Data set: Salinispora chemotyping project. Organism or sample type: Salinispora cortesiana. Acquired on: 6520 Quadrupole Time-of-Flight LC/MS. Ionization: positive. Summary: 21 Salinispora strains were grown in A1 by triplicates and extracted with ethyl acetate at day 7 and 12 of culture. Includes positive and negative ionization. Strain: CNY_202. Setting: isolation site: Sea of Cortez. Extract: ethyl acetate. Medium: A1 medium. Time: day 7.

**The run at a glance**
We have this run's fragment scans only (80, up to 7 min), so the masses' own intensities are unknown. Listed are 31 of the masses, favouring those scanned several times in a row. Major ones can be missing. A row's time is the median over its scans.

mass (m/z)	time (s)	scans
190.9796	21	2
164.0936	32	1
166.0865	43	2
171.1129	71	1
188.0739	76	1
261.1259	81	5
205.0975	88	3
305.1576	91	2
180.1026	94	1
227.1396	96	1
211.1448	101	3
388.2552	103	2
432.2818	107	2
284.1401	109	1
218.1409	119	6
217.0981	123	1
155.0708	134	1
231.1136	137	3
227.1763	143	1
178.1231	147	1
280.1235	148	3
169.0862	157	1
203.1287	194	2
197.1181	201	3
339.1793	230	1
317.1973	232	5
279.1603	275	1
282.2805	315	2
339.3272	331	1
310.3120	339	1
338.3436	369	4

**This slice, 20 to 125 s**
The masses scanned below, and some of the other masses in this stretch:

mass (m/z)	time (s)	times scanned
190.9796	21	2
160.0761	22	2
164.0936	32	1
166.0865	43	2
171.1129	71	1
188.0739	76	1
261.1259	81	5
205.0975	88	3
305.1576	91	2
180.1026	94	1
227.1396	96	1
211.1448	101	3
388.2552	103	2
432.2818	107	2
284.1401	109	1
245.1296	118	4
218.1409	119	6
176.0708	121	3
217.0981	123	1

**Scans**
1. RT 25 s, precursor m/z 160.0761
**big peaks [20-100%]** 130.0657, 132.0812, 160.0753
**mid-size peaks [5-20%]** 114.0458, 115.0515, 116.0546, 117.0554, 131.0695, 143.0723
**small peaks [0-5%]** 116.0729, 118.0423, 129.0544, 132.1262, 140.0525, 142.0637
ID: [M+H]+ of C10H9NO; best candidate, uncertain: quinolin-4-ylmethanol, OCc1ccnc2ccccc12. (p = 0.59). Class: Quinolines and derivatives.
Peak assignments: 130.0657 C9H8N+ (loss of CH2O) | 132.0812 C9H10N+ (loss of CO) | 142.0637 C10H8N+ (loss of H2O) | 143.0723 C10H9N+• | 160.0753 C10H10NO+ (precursor)
Possible structures for C10H9NO [M+H]+ (probability): quinolin-4-ylmethanol, OCc1ccnc2ccccc12 (0.59) | not listed (0.41)

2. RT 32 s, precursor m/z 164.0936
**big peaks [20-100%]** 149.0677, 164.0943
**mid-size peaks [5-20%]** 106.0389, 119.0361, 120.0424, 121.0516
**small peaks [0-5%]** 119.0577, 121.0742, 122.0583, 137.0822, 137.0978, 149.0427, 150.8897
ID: Mass differences fit HCN to 137.0822, C2H7N to 119.0361.

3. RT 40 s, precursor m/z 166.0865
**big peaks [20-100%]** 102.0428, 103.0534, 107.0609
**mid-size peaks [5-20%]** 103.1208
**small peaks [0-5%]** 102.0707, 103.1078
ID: Ion formula C9H12NO2+; adduct and structure open. (p = 0.99).
Peak assignments: 103.0534 C8H7+ (loss of CH5NO2)

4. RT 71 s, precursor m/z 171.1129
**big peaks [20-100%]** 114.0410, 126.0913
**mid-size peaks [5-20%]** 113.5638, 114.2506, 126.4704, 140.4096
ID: [M+H]+ of C8H14N2O2; best candidate, uncertain: Levetiracetam, CCC(C(N)=O)N1CCCC1=O. (p = 0.67). Class: Carboxylic acids and derivatives. This scan alone may not settle the call.
Peak assignments: 126.0913 C7H12NO+ (loss of CH3NO)
Possible structures for C8H14N2O2 [M+H]+ (probability): Levetiracetam, CCC(C(N)=O)N1CCCC1=O (0.67) | not listed (0.33)

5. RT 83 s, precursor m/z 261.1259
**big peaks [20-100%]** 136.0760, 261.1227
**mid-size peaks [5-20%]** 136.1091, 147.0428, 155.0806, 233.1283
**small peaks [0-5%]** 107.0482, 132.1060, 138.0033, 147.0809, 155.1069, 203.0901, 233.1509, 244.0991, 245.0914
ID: [M+H]+ of C14H16N2O3; probably cyclo(tyrosyl-prolyl), O=C1NC(Cc2ccc(O)cc2)C(=O)N2CCCC12 or a near isomer. (p = 0.81). Class: Carboxylic acids and derivatives.
Peak assignments: 107.0482 C7H7O+ | 136.0760 C8H10NO+ | 147.0428 C9H7O2+ | 147.0809 C10H11O+ | 155.0806 C7H11N2O2+ | 233.1283 C13H17N2O2+ (loss of CO) | 245.0914 C13H13N2O3+ (loss of CH4) | 261.1227 C14H17N2O3+ (precursor)

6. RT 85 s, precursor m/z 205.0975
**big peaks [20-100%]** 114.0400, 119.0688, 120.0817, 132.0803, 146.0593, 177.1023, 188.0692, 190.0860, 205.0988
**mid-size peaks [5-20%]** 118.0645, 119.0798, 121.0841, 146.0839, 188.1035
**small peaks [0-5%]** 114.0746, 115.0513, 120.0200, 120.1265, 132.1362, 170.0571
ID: Mass differences fit NH3 to 188.0692, CO to 177.1023. Tentative formulas, best first: C11H13N2O2+, score 0.97. The first would be C11H12N2O2 as [M+H]+. Assuming C11H13N2O2+: assigned ions: 188.0692 C11H10NO2+, 177.1023 C10H13N2O+, 146.0593 C9H8NO+, 132.0803 C9H10N+, 120.0817 C8H10N+, 118.0645 C8H8N+. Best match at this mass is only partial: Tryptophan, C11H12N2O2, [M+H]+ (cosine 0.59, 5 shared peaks).

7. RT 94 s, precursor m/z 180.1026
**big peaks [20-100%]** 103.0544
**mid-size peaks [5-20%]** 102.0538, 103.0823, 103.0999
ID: Ion formula C10H14NO2+; adduct and structure open. (p = 0.98).
Peak assignments: 102.0538 C4H8NO2+ (loss of C6H6) | 103.0544 C8H7+ (loss of C2H7NO2)

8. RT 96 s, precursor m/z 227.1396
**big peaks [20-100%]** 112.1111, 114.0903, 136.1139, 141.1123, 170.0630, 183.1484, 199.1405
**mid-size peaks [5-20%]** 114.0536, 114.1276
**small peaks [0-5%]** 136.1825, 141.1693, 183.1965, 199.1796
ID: Mass differences fit CO2 to 183.1484. Low-mass fragments fit 114.1276 C7H16N+, 112.1111 C7H14N+.

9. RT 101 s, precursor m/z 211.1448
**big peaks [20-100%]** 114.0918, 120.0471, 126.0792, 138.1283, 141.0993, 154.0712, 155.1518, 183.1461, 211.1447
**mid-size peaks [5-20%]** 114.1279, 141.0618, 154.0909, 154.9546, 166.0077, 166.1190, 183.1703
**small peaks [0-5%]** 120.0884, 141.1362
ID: [M+H]+ of C11H18N2O2; a weak lead is Cyclo(proline-leucine), CC(C)CC1NC(=O)C2CCCN2C1=O or something close to it.

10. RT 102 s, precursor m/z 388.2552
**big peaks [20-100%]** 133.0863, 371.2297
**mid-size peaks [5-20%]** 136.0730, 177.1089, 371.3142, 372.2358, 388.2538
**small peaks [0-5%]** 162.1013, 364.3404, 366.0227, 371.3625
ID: Ion formula probably C16H38NO9+. This scan alone may not settle the call.

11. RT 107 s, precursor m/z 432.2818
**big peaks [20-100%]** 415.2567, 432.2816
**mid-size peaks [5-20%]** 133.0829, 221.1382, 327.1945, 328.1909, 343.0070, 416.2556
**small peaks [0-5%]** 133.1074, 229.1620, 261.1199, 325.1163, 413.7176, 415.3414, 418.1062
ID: Ion formula C18H42NO10+; adduct and structure open. This scan alone may not settle the call.

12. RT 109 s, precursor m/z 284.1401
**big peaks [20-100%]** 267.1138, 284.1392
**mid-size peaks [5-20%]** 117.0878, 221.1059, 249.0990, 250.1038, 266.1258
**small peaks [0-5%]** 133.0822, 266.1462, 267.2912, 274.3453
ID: Ion C16H18N3O2+, likely [M+H]+ of C16H17N3O2; structure open. This scan alone may not settle the call. (p = 0.73).
Peak assignments: 221.1059 C15H13N2+ (loss of CH5NO2) | 267.1138 C16H15N2O2+ (loss of NH3) | 284.1392 C16H18N3O2+ (precursor)

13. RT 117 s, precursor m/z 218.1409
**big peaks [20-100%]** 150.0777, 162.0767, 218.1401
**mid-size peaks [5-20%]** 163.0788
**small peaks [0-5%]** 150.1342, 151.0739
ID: Ion C11H16N5+, likely [M+H]+ of C11H15N5; structure open. (p = 0.98).
Peak assignments: 150.0777 C6H8N5+ (loss of C5H8) | 162.0767 C7H8N5+ (loss of C4H8) | 218.1401 C11H16N5+ (precursor)
Possible structures for C11H15N5 [M+H]+ (probability): 9-methyl-N-(3-methylbut-2-enyl)purin-6-amine, CC(C)=CCNc1ncnc2c1ncn2C (0.38) | CC(C)=CCNc1ncnc2c1cnn2C (0.17) | N-methyl-N-(3-methylbut-2-enyl)-7H-purin-6-amine, CC(C)=CCN(C)c1ncnc2nc[nH]c12 (0.04) | 7-methyl-N-(3-methylbut-2-enyl)purin-6-amine, CC(C)=CCNc1ncnc2ncn(C)c12 (0.03) | not listed (0.38)

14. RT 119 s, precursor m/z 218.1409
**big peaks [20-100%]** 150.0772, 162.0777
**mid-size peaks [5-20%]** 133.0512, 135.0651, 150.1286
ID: Ion formula C11H16N5+; adduct and structure open. (p = 1.00).
Peak assignments: 133.0512 C6H5N4+ (loss of C5H11N) | 135.0651 C6H7N4+ (loss of C5H9N) | 150.0772 C6H8N5+ (loss of C5H8) | 162.0777 C7H8N5+ (loss of C4H8)

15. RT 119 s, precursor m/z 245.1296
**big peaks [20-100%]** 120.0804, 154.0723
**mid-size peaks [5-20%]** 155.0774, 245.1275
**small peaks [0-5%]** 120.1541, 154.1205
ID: Ion formula C14H17N2O2+; adduct and structure open. (p = 1.00). Class: Carboxylic acids and derivatives.
Peak assignments: 120.0804 C8H10N+ | 154.0723 C7H10N2O2+• | 245.1275 C14H17N2O2+ (precursor)

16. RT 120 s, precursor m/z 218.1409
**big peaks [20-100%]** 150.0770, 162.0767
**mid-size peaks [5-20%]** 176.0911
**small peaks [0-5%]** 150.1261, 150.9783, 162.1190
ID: Ion C11H16N5+, likely [M+H]+ of C11H15N5; structure open. (p = 0.98).
Peak assignments: 150.0770 C6H8N5+ (loss of C5H8) | 162.0767 C7H8N5+ (loss of C4H8)
Possible structures for C11H15N5 [M+H]+ (probability): 9-methyl-N-(3-methylbut-2-enyl)purin-6-amine, CC(C)=CCNc1ncnc2c1ncn2C (0.50) | CC(C)=CCNc1ncnc2c1cnn2C (0.07) | 7-methyl-N-(3-methylbut-2-enyl)purin-6-amine, CC(C)=CCNc1ncnc2ncn(C)c12 (0.07) | not listed (0.36)

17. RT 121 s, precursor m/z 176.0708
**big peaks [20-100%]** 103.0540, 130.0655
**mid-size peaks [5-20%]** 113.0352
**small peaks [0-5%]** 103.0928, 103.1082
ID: Ion C10H10NO2+, likely [M+H]+ of C10H9NO2; structure open. (p = 0.98).
Peak assignments: 103.0540 C8H7+ (loss of C2H3NO2) | 130.0655 C9H8N+ (loss of CH2O2)
Possible structures for C10H9NO2 [M+H]+ (probability): Indole-3-acetic acid, O=C(O)Cc1c[nH]c2ccccc12 (0.30) | not listed (0.70)

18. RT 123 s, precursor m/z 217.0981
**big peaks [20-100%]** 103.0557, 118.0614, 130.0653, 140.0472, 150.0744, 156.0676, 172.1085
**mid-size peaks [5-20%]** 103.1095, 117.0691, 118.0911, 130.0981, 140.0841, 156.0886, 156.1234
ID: Ion C12H13N2O2+, likely [M+H]+ of C12H12N2O2; structure open. Much of the strong signal is not assigned to this ion.

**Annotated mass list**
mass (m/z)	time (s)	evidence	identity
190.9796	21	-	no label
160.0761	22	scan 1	tentatively quinolin-4-ylmethanol, C10H9NO [M+H]+
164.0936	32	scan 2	no label
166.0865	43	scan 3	C9H12NO2+
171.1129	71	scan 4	tentatively Levetiracetam, C8H14N2O2 [M+H]+
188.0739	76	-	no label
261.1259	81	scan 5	likely cyclo(tyrosyl-prolyl) or an isomer, C14H16N2O3 [M+H]+
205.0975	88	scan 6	no label
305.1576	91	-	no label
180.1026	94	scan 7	C10H14NO2+
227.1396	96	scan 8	no label
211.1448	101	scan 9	tentatively Cyclo(proline-leucine) or an isomer, C11H18N2O2 [M+H]+
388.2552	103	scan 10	tentatively C16H38NO9+
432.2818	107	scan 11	probably C18H42NO10+
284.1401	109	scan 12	probably C16H17N3O2 [M+H]+
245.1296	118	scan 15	C14H17N2O2+
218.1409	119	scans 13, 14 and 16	probably C11H15N5 [M+H]+
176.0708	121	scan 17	probably C10H9NO2 [M+H]+
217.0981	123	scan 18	probably C12H12N2O2 [M+H]+ (the spectrum may be mixed)